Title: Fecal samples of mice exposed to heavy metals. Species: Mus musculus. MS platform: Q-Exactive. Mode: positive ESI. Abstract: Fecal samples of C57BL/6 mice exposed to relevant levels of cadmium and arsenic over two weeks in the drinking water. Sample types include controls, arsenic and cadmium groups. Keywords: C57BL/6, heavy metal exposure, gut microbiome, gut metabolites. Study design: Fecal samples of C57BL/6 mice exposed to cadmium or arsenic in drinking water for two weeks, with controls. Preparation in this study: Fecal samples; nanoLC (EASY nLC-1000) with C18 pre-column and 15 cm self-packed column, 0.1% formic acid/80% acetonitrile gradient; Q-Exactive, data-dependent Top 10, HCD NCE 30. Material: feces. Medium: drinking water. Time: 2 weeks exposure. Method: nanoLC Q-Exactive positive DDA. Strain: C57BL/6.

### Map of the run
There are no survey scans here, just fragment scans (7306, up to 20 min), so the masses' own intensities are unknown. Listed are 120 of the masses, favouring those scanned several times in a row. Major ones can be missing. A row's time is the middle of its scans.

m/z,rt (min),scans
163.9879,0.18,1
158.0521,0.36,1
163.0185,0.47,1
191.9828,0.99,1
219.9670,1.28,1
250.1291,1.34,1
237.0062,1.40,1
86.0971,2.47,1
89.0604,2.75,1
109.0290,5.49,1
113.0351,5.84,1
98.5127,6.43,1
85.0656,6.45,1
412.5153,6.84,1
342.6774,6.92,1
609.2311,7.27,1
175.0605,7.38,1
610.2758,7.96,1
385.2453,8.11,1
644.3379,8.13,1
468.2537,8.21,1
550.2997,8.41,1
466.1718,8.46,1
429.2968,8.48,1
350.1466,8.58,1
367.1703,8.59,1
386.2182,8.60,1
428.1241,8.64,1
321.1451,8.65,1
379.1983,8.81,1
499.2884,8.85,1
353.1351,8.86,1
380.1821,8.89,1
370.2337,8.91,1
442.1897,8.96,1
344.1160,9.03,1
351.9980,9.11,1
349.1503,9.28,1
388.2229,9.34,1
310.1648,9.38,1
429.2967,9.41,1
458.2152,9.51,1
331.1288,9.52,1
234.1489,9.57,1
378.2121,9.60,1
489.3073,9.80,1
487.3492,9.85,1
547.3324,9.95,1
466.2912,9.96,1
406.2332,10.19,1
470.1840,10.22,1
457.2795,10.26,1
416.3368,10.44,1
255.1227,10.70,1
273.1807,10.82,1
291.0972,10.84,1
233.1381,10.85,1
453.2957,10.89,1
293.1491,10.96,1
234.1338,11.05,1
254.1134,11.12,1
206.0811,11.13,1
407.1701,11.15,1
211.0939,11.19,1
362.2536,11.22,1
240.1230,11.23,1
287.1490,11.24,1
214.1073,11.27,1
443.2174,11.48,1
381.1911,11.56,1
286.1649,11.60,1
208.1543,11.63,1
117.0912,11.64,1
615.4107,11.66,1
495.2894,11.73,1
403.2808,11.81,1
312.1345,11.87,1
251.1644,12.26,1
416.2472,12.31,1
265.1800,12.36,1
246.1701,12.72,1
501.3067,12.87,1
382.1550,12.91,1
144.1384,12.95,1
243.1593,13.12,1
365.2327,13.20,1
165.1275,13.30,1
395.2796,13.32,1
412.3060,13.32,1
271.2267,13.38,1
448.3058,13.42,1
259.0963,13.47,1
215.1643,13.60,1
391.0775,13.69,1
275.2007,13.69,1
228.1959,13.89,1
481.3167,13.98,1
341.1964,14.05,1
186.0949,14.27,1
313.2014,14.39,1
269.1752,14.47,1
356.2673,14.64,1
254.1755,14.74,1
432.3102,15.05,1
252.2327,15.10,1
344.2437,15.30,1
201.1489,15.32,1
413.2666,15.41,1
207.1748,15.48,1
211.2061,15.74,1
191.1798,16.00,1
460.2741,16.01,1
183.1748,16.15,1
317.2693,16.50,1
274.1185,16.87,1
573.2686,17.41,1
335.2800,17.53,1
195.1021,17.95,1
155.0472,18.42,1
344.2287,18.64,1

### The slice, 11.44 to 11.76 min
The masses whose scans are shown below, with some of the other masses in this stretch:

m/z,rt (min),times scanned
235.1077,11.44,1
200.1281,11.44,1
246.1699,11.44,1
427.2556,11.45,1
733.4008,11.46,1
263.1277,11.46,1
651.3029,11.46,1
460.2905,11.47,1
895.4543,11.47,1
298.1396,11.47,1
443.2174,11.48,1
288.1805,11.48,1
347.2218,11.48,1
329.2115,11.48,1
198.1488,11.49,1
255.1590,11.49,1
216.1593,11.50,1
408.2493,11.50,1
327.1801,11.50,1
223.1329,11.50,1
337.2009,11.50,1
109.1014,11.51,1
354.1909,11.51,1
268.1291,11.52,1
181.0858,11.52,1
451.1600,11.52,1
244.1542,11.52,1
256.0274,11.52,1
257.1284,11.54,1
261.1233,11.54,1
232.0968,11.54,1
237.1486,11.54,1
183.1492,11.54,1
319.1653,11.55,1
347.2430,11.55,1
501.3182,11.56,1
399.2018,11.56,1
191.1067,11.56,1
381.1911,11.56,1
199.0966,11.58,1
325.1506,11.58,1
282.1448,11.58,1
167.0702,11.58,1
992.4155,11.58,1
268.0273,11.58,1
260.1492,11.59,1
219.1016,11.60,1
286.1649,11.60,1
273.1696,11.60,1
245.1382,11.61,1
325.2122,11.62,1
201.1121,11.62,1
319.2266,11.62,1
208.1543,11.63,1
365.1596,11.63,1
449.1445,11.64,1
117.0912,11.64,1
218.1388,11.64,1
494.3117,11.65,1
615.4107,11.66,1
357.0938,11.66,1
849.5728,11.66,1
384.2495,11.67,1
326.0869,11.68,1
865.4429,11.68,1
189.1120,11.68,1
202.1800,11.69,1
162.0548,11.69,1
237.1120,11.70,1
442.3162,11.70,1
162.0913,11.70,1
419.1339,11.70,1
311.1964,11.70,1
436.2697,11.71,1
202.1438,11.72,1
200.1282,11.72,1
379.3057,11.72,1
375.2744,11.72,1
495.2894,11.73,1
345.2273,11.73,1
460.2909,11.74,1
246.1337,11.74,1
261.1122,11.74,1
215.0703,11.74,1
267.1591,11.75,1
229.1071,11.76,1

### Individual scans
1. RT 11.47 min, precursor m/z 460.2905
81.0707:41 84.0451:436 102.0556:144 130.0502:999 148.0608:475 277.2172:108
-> Ion C23H42NO8+, likely [M+H]+ of C23H41NO8; structure open. Confidence 0.94. Class: Carboxylic acids and derivatives.
Assigned peaks:
  277.2172 C18H29O2+
  148.0608 C5H10NO4+
  130.0502 C5H8NO3+
  102.0556 C4H8NO2+
  84.0451 C4H6NO+
  81.0707 C6H9+

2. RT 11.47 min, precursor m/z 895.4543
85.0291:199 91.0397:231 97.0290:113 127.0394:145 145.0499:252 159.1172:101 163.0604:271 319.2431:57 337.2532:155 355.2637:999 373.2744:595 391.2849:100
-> Ion formula probably C42H71O20+. Confidence 0.63.
Assigned peaks:
  391.2849 C24H39O4+
  373.2744 C24H37O3+
  355.2637 C24H35O2+
  337.2532 C24H33O+
  319.2431 C24H31+
  163.0604 C6H11O5+
  159.1172 C12H15+
  145.0499 C6H9O4+
  127.0394 C6H7O3+
  97.0290 C5H5O2+
  91.0397 C3H7O3+
  85.0291 C4H5O2+

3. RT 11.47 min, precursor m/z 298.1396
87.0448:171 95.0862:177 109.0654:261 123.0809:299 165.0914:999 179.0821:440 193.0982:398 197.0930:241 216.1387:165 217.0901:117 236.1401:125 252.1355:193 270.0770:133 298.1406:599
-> Ion C13H20N3O5+, likely [M+H]+ of C13H19N3O5; structure open. This scan alone may not settle the call. Confidence 0.74.
Assigned peaks:
  298.1406 precursor
  252.1355 C12H18N3O3+ loss of CH2O2
  236.1401 C12H18N3O2+ loss of CH2O3
  197.0930 C9H13N2O3+
  193.0982 C10H13N2O2+
  179.0821 C9H11N2O2+
  165.0914 C10H13O2+
  123.0809 C8H11O+
  109.0654 C7H9O+
  95.0862 C7H11+
  87.0448 C4H7O2+

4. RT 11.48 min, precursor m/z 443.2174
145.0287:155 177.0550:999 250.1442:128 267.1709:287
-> Level 3: related to the [M+H]+ ion of Diferuloyl putrescine, COc1cc(C=CC(=O)NCCCCNC(=O)C=Cc2ccc(O)c(OC)c2)ccc1O, with +H2 (+2.0157 Da). Likely C24H30N2O6, observed as [M+H]+. Suggests two more hydrogens (a reduced form). The link is tentative.
Assigned peaks:
  267.1709 C14H23N2O3+
  250.1442 C14H20NO3+
  177.0550 C10H9O3+
  145.0287 C9H5O2+

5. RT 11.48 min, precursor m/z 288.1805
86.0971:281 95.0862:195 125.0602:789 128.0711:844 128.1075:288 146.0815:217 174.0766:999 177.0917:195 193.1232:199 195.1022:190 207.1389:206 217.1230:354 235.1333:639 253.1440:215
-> The ion is C14H26NO5+. Confidence 0.96.
Assigned peaks:
  253.1440 C14H21O4+ loss of H2O + NH3
  235.1333 C14H19O3+ loss of 2 H2O + NH3
  217.1230 C14H17O2+
  207.1389 C13H19O2+
  195.1022 C11H15O3+
  193.1232 C12H17O2+
  177.0917 C11H13O2+
  174.0766 C7H12NO4+
  125.0602 C7H9O2+
  95.0862 C7H11+

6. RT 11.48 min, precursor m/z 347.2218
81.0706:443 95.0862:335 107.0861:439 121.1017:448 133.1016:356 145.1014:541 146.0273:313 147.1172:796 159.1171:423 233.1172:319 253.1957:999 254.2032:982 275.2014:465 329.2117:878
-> The ion is C21H31O4+. Confidence 0.99.
Assigned peaks:
  329.2117 C21H29O3+ loss of H2O
  275.2014 C18H27O2+ loss of C3H4O2
  254.2032 C19H26+•
  253.1957 C19H25+ loss of C2H6O4
  233.1172 C14H17O3+
  159.1171 C12H15+
  147.1172 C11H15+
  145.1014 C11H13+
  133.1016 C10H13+
  121.1017 C9H13+
  107.0861 C8H11+
  95.0862 C7H11+
  81.0706 C6H9+

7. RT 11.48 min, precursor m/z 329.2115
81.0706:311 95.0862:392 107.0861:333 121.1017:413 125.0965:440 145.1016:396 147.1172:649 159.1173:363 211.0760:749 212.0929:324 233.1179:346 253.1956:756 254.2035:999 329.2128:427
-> By mass alone: 159.1173 C12H15+, 147.1172 C11H15+, 145.1016 C11H13+, 121.1017 C9H13+, 107.0861 C8H11+, 95.0862 C7H11+, 81.0706 C6H9+.

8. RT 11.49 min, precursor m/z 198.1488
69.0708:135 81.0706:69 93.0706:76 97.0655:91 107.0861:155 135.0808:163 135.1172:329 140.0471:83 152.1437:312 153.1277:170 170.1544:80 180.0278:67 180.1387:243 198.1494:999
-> The ion is C11H20NO2+. Confidence 1.00.
Assigned peaks:
  198.1494 precursor
  180.1387 C11H18NO+ loss of H2O
  170.1544 C10H20NO+ loss of CO
  153.1277 C10H17O+ loss of CH3NO
  152.1437 C10H18N+ loss of CH2O2
  135.1172 C10H15+ loss of CH5NO2
  135.0808 C9H11O+
  107.0861 C8H11+ loss of C3H9NO2
  97.0655 C6H9O+
  93.0706 C7H9+
  81.0706 C6H9+
  69.0708 C5H9+

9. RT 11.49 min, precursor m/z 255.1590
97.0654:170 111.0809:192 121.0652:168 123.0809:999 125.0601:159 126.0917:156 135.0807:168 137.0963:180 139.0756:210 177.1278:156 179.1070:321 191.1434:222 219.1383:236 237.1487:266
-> Ion C14H23O4+, likely [M+H]+ of C14H22O4; structure open. Confidence 0.93.
Assigned peaks:
  237.1487 C14H21O3+ loss of H2O
  219.1383 C14H19O2+ loss of 2 H2O
  191.1434 C13H19O+ loss of CH2O2 + H2O
  179.1070 C11H15O2+ loss of C3H8O2
  177.1278 C12H17O+ loss of C2H6O3
  139.0756 C8H11O2+
  137.0963 C9H13O+
  135.0807 C9H11O+
  125.0601 C7H9O2+
  123.0809 C8H11O+
  121.0652 C8H9O+
  111.0809 C7H11O+
  97.0654 C6H9O+

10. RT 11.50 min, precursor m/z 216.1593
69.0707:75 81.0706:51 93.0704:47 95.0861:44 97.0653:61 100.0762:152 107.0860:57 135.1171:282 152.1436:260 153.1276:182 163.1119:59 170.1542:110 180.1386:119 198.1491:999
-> Ion C11H22NO3+, likely [M+H]+ of C11H21NO3; structure open. Confidence 0.99.
Assigned peaks:
  198.1491 C11H20NO2+ loss of H2O
  180.1386 C11H18NO+ loss of 2 H2O
  170.1542 C10H20NO+ loss of CH2O2
  163.1119 C11H15O+ loss of 2 H2O + NH3
  153.1276 C10H17O+ loss of CH5NO2
  152.1436 C10H18N+ loss of CH2O2 + H2O
  135.1171 C10H15+
  107.0860 C8H11+
  100.0762 C5H10NO+
  97.0653 C6H9O+
  95.0861 C7H11+
  93.0704 C7H9+
  81.0706 C6H9+
  69.0707 C5H9+
Candidates for C11H21NO3 [M+H]+, with the chance of each:
  11-amino-11-oxoundecanoic acid, NC(=O)CCCCCCCCCC(=O)O (in silico), p=0.19
  11-amino-2-oxoundecanoic acid, NCCCCCCCCCC(=O)C(=O)O, p=0.03
  other, p=0.78

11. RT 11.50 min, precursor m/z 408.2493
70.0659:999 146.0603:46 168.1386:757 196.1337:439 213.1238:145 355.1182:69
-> Ion C21H34N3O5+, likely [M+H]+ of C21H33N3O5; structure open. Confidence 0.99.
Assigned peaks:
  213.1238 C10H17N2O3+
  196.1337 C11H18NO2+
  168.1386 C10H18NO+
  146.0603 C9H8NO+
  70.0659 C4H8N+
Candidates for C21H33N3O5 [M+H]+, with the chance of each:
  CC(C)CCC(=O)N1CCCC1C(=O)N1CCCC1C(=O)N1CCCC1C(=O)O (in silico), p=0.20
  other, p=0.80

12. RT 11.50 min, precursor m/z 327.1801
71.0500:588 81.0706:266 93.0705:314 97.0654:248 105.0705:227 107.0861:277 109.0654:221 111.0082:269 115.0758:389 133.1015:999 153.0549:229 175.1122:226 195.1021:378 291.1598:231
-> Ion formula probably C17H27O6+. Confidence 0.90.
Assigned peaks:
  291.1598 C17H23O4+ loss of 2 H2O
  195.1021 C11H15O3+
  175.1122 C12H15O+
  153.0549 C8H9O3+
  133.1015 C10H13+
  115.0758 C6H11O2+
  111.0082 C5H3O3+
  109.0654 C7H9O+
  107.0861 C8H11+
  105.0705 C8H9+
  97.0654 C6H9O+
  93.0705 C7H9+
  81.0706 C6H9+
  71.0500 C4H7O+

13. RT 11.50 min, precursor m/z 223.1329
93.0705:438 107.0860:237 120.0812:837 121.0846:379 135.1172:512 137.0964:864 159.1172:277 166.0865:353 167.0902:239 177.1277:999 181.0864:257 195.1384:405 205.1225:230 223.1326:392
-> Mass differences fit CO to 195.1384, C3H6 to 181.0864, CH2O2 to 177.1277, CH2O2 + H2O to 159.1172. By mass alone: 159.1172 C12H15+, 135.1172 C10H15+, 107.0860 C8H11+, 93.0705 C7H9+.

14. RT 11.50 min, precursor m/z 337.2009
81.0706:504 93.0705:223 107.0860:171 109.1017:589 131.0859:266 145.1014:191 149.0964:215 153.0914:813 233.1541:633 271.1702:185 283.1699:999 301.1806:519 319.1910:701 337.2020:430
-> The ion is C19H29O5+. Confidence 0.98.
Assigned peaks:
  337.2020 precursor
  319.1910 C19H27O4+ loss of H2O
  301.1806 C19H25O3+ loss of 2 H2O
  283.1699 C19H23O2+ loss of 3 H2O
  271.1702 C18H23O2+
  233.1541 C15H21O2+
  153.0914 C9H13O2+
  149.0964 C10H13O+
  145.1014 C11H13+
  131.0859 C10H11+
  109.1017 C8H13+
  107.0860 C8H11+
  93.0705 C7H9+
  81.0706 C6H9+

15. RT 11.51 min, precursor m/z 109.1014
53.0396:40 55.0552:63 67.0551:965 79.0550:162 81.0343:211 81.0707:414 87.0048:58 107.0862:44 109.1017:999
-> The ion is C8H13+. Confidence 1.00.
Assigned peaks:
  109.1017 precursor
  81.0707 C6H9+ loss of C2H4
  79.0550 C6H7+ loss of C2H6
  67.0551 C5H7+ loss of C3H6
  55.0552 C4H7+ loss of C4H6
  53.0396 C4H5+ loss of C4H8

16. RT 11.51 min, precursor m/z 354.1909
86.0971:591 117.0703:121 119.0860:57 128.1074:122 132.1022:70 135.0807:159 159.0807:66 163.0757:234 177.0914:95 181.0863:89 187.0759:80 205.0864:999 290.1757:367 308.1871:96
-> Ion C18H28NO6+, likely [M+H]+ of C18H27NO6; structure open. Confidence 0.95. Class: Carboxylic acids and derivatives.
Assigned peaks:
  308.1871 C17H26NO4+ loss of CH2O2
  290.1757 C17H24NO3+ loss of CH2O2 + H2O
  205.0864 C12H13O3+
  187.0759 C12H11O2+
  181.0863 C10H13O3+
  177.0914 C11H13O2+
  163.0757 C10H11O2+
  159.0807 C11H11O+
  135.0807 C9H11O+
  132.1022 C6H14NO2+
  128.1074 C7H14NO+
  119.0860 C9H11+
  117.0703 C9H9+
  86.0971 C5H12N+
Candidates for C18H27NO6 [M+H]+, with the chance of each:
  CCC(C)C(NC(=O)CC1CCC(=O)C1CC=CCC(=O)O)C(=O)O, p=0.47
  other, p=0.53

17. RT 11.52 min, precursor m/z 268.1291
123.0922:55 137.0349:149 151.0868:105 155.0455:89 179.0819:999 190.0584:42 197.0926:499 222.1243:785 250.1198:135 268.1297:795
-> Ion C12H18N3O4+, likely [M+H]+ of C12H17N3O4; structure open. Confidence 0.77.
Assigned peaks:
  268.1297 precursor
  250.1198 C12H16N3O3+ loss of H2O
  222.1243 C11H16N3O2+ loss of CH2O2
  197.0926 C9H13N2O3+ loss of C3H5NO
  179.0819 C9H11N2O2+ loss of C3H7NO2
  155.0455 C6H7N2O3+
  151.0868 C8H11N2O+
  137.0349 C6H5N2O2+
  123.0922 C7H11N2+

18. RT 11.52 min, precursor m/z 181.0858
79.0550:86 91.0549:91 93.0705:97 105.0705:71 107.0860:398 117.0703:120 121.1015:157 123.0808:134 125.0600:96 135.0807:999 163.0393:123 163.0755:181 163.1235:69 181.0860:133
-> The ion is C10H13O3+. Confidence 1.00.
Assigned peaks:
  181.0860 precursor
  163.0755 C10H11O2+ loss of H2O
  135.0807 C9H11O+ loss of CH2O2
  125.0600 C7H9O2+ loss of C3H4O
  123.0808 C8H11O+ loss of C2H2O2
  117.0703 C9H9+ loss of CH2O2 + H2O
  107.0860 C8H11+ loss of C2H2O3
  105.0705 C8H9+ loss of C2H4O3
  93.0705 C7H9+ loss of C3H4O3
  91.0549 C7H7+ loss of C3H6O3
  79.0550 C6H7+

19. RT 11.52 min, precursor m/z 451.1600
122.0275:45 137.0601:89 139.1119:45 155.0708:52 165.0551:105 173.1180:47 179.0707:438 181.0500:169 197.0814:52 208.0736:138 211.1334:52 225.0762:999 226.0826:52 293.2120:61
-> Ion C22H27O10+, likely [M+H]+ of C22H26O10; structure open. Confidence 0.72.
Assigned peaks:
  225.0762 C11H13O5+
  211.1334 C12H19O3+
  208.0736 C11H12O4+•
  197.0814 C10H13O4+
  181.0500 C9H9O4+
  179.0707 C10H11O3+
  173.1180 C9H17O3+
  165.0551 C9H9O3+
  155.0708 C8H11O3+
  139.1119 C9H15O+
  137.0601 C8H9O2+
Candidates for C22H26O10 [M+H]+, with the chance of each:
  COc1cc(C(=O)C(CO)Oc2c(OC)cc(C(=O)CCO)cc2OC)cc(OC)c1O (in silico), p=0.12
  COc1cc(C(=O)CC(O)Oc2c(OC)cc(C(=O)CCO)cc2OC)cc(OC)c1O, p=0.03
  other, p=0.85

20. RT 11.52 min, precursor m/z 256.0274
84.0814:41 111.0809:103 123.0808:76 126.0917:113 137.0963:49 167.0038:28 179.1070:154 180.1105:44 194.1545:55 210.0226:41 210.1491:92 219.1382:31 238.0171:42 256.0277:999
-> Mass differences fit H2O to 238.0171, CH2O2 to 210.0226.

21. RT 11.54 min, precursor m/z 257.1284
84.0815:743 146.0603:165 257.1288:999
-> The ion is C15H17N2O2+. Confidence 0.99.
Assigned peaks:
  257.1288 precursor
  146.0603 C9H8NO+
  84.0815 C5H10N+

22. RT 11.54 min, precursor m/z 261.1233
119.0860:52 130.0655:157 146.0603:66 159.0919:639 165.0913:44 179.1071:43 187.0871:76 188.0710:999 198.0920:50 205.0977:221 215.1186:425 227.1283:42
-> Ion C14H17N2O3+, likely [M+H]+ of C14H16N2O3; structure open. Confidence 0.99. Class: Carboxylic acids and derivatives.
Assigned peaks:
  215.1186 C13H15N2O+ loss of CH2O2
  205.0977 C11H13N2O2+ loss of C3H4O
  198.0920 C13H12NO+ loss of CH5NO2
  188.0710 C11H10NO2+ loss of C3H7NO
  187.0871 C11H11N2O+ loss of C3H6O2
  179.1071 C11H15O2+ loss of C3H2N2O
  165.0913 C10H13O2+ loss of C4H4N2O
  159.0919 C10H11N2+
  146.0603 C9H8NO+
  130.0655 C9H8N+
  119.0860 C9H11+

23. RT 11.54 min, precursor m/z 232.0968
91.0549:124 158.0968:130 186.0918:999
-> The ion is C13H14NO3+. Confidence 0.99.
Assigned peaks:
  186.0918 C12H12NO+ loss of CH2O2
  158.0968 C11H12N+ loss of C2H2O3
  91.0549 C7H7+

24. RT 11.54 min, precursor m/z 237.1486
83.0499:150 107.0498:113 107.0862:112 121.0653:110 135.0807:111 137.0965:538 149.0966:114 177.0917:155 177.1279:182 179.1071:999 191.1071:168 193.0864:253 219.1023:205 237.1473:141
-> The ion is C14H21O3+. Confidence 1.00.
Assigned peaks:
  237.1473 precursor
  193.0864 C11H13O3+ loss of C3H8
  191.1071 C12H15O2+ loss of C2H6O
  179.1071 C11H15O2+ loss of C3H6O
  177.1279 C12H17O+ loss of C2H4O2
  177.0917 C11H13O2+ loss of C3H8O
  149.0966 C10H13O+ loss of C4H8O2
  137.0965 C9H13O+
  135.0807 C9H11O+
  121.0653 C8H9O+
  107.0862 C8H11+
  107.0498 C7H7O+
  83.0499 C5H7O+

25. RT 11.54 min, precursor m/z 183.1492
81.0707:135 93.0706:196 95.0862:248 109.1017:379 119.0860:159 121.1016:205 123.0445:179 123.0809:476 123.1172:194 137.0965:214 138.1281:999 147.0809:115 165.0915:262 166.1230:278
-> The ion is C10H19N2O+. Confidence 0.93.
Assigned peaks:
  166.1230 C10H16NO+ loss of NH3
  138.1281 C9H16N+ loss of CH3NO
  137.0965 C9H13O+ loss of CH6N2
  123.1172 C9H15+ loss of CH4N2O
  123.0809 C8H11O+ loss of C2H8N2
  121.1016 C9H13+ loss of CH6N2O
  119.0860 C9H11+
  109.1017 C8H13+ loss of C2H6N2O
  95.0862 C7H11+ loss of C3H8N2O
  93.0706 C7H9+ loss of C3H10N2O
  81.0707 C6H9+

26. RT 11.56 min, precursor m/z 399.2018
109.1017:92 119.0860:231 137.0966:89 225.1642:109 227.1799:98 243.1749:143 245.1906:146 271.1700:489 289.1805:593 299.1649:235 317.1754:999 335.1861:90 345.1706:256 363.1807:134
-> Ion C20H31O8+, likely [M+H]+ of C20H30O8; structure open. Confidence 0.99.
Assigned peaks:
  363.1807 C20H27O6+ loss of 2 H2O
  345.1706 C20H25O5+ loss of 3 H2O
  335.1861 C19H27O5+ loss of CH2O2 + H2O
  317.1754 C19H25O4+
  299.1649 C19H23O3+
  289.1805 C18H25O3+
  271.1700 C18H23O2+
  245.1906 C17H25O+
  243.1749 C17H23O+
  227.1799 C17H23+
  225.1642 C17H21+
  137.0966 C9H13O+
  119.0860 C9H11+
  109.1017 C8H13+

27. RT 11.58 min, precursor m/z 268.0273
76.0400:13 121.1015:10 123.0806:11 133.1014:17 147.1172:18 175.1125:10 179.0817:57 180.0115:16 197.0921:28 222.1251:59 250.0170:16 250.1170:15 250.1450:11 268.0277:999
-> Mass differences fit H2O to 250.0170.

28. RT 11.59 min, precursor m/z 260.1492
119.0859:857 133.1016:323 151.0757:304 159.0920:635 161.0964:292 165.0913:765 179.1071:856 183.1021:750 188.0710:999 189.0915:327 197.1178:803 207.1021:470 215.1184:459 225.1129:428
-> Ion C12H22NO5+, likely [M+NH4]+ of C12H18O5; structure open. Confidence 0.95.
Assigned peaks:
  225.1129 C12H17O4+ loss of H2O + NH3
  207.1021 C12H15O3+ loss of 2 H2O + NH3
  197.1178 C11H17O3+ loss of CH5NO2
  189.0915 C12H13O2+
  183.1021 C10H15O3+ loss of C2H7NO2
  179.1071 C11H15O2+
  165.0913 C10H13O2+
  161.0964 C11H13O+
  151.0757 C9H11O2+
  133.1016 C10H13+
  119.0859 C9H11+

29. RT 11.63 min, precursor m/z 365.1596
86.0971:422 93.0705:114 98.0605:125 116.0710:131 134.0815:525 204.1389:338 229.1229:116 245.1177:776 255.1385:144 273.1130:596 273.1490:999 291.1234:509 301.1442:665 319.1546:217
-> Mass differences fit CH2O2 to 319.1546, CH2O2 + H2O to 301.1442. By mass alone: 134.0815 C5H12NO3+, 116.0710 C5H10NO2+, 93.0705 C7H9+, 86.0971 C5H12N+. Often a marker: 86.0971 (leucine or isoleucine immonium); isomers are possible.

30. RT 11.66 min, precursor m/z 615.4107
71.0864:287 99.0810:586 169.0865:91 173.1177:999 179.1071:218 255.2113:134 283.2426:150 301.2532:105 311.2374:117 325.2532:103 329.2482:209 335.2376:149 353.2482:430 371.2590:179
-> By mass alone: 99.0810 C6H11O+, 71.0864 C5H11+.

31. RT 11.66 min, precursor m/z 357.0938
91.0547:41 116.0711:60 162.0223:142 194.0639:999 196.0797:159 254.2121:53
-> By mass alone: 116.0711 C5H10NO2+. Ranked ion formulas (unconfirmed): C15H21N2O4S2+, score 0.30.

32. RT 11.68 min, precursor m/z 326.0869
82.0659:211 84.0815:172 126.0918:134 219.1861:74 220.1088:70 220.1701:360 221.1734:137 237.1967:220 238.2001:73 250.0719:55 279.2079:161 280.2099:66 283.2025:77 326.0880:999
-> By mass alone: 84.0815 C5H10N+, 82.0659 C5H8N+. Often a marker: 84.0815 (lysine or pipecolate immonium); isomers are possible.

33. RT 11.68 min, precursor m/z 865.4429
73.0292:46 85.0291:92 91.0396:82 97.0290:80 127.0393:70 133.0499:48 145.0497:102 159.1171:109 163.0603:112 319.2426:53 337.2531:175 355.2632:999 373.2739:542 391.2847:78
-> By mass alone: 159.1171 C12H15+, 97.0290 C5H5O2+, 91.0396 C3H7O3+, 85.0291 C4H5O2+.

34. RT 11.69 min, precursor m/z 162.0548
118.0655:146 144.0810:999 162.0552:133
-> Ion C9H8NO2+, likely [M+H]+ of C9H7NO2; structure open. Some main peaks are unassigned, so the spectrum may be mixed.

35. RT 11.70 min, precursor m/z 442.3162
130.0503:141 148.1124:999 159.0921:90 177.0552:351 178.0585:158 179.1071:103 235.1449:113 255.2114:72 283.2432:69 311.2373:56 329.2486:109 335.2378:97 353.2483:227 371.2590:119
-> A weak lead: CAR 17:2;O2, C24H43NO6, [M+H]+. This scan alone may not settle the call. Confidence 0.81.
Assigned peaks:
  371.2590 C24H35O3+
  353.2483 C24H33O2+
  329.2486 C22H33O2+
  311.2373 C22H31O+
  283.2432 C21H31+
  179.1071 C11H15O2+
  177.0552 C10H9O3+
  148.1124 C10H14N+
  130.0503 C5H8NO3+

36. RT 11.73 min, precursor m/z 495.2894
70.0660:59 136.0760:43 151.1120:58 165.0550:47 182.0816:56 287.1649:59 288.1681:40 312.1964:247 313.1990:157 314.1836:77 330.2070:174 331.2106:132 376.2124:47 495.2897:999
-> Ranked ion formulas (unconfirmed): C26H43N2O5S+, score 0.61. Assuming C26H43N2O5S+: peaks explained: 331.2106 C21H31OS+, 330.2070 C20H28NO3+, 313.1990 C21H29S+, 312.1964 C20H26NO2+, 287.1649 C18H23O3+, 182.0816 C9H12NO3+, 165.0550 C9H9O3+, 151.1120 C10H15O+, 136.0760 C8H10NO+, 70.0660 C4H8N+.

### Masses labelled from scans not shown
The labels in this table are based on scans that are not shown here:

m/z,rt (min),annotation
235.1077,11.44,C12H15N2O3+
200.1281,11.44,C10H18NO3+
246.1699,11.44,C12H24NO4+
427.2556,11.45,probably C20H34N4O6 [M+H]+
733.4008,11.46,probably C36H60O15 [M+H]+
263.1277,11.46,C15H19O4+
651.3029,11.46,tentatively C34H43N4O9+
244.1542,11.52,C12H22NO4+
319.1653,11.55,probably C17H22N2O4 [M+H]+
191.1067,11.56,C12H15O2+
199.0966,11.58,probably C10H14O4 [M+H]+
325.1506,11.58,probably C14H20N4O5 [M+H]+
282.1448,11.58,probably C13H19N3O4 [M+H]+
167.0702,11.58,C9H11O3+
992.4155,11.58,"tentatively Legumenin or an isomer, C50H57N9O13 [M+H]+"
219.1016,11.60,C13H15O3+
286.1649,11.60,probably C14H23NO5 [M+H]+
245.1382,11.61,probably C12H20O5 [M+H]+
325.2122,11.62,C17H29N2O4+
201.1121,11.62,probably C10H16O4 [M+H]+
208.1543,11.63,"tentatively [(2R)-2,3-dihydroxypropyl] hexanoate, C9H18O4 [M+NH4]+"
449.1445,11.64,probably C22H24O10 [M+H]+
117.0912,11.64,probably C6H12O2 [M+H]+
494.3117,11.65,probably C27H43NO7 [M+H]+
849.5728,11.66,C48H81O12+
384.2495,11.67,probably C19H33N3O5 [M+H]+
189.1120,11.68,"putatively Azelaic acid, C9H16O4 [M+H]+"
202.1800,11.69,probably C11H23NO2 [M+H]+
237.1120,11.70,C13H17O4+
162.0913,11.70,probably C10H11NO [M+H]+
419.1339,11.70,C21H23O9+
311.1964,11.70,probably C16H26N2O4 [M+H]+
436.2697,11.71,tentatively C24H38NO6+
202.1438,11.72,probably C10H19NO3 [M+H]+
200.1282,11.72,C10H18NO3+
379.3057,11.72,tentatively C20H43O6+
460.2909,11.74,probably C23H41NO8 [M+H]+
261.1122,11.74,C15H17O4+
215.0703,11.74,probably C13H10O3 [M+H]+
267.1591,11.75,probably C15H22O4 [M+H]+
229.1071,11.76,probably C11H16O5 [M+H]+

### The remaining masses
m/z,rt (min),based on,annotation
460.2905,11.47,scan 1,probably C23H41NO8 [M+H]+
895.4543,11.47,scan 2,tentatively C42H71O20+
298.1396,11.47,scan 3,probably C13H19N3O5 [M+H]+
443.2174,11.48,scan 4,probably C24H30N2O6 [M+H]+
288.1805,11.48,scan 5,C14H26NO5+
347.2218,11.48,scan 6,C21H31O4+
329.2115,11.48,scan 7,unknown
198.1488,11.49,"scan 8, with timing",probably [M+H-H2O]+ of the molecule that gives 216.1593 (C11H21NO3)
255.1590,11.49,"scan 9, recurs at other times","probably C14H22O4 [M+H]+ (perhaps background, or a peak's tail)"
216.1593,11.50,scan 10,probably C11H21NO3 [M+H]+
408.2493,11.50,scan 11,probably C21H33N3O5 [M+H]+
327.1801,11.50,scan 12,tentatively C17H27O6+
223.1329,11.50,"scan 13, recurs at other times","unknown (perhaps background, or a peak's tail)"
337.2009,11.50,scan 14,C19H29O5+
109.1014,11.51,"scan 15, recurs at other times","C8H13+ (perhaps background, or a peak's tail)"
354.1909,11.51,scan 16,probably C18H27NO6 [M+H]+
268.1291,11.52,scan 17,probably C12H17N3O4 [M+H]+
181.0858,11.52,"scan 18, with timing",probably [M+H-H2O]+ of the molecule that gives 199.0966 (C10H14O4)
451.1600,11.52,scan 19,probably C22H26O10 [M+H]+
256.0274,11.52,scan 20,unknown
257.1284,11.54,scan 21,C15H17N2O2+
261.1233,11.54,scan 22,probably C14H16N2O3 [M+H]+
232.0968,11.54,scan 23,C13H14NO3+
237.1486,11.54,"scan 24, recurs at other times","C14H21O3+ (perhaps background, or a peak's tail)"
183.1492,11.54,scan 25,C10H19N2O+
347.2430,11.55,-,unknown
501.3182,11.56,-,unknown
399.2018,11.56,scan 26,probably C20H30O8 [M+H]+
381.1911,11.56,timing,probably [M+H-H2O]+ of the molecule that gives 399.2018 (C20H30O8)
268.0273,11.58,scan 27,unknown
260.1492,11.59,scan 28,probably C12H18O5 [M+NH4]+
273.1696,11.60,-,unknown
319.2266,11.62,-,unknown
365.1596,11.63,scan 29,unknown
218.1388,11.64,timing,probably [M+NH4]+ of the molecule that gives 201.1121 (C10H16O4)
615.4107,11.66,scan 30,unknown
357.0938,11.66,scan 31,unknown
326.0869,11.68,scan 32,unknown
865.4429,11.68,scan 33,unknown
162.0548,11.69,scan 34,probably C9H7NO2 [M+H]+ (the spectrum may be mixed)
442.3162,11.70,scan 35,"tentatively CAR 17:2;O2, C24H43NO6 [M+H]+"
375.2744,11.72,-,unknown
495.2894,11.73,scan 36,unknown
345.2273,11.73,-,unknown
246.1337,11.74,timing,probably [M+NH4]+ of the molecule that gives 229.1071 (C11H16O5)

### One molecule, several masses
- At 11.50 min, 2 masses probably come from one molecule, C11H21NO3: 216.1593 [M+H]+ and 198.1488 [M+H-H2O]+.
- At 11.56 min, 2 masses probably come from one molecule, C20H30O8: 399.2018 [M+H]+ and 381.1911 [M+H-H2O]+.
- At 11.58 min, 2 masses probably come from one molecule, C10H14O4: 199.0966 [M+H]+ and 181.0858 [M+H-H2O]+.
- At 11.62 min, 2 masses probably come from one molecule, C10H16O4: 201.1121 [M+H]+ and 218.1388 [M+NH4]+.
- At 11.76 min, 2 masses probably come from one molecule, C11H16O5: 229.1071 [M+H]+ and 246.1337 [M+NH4]+.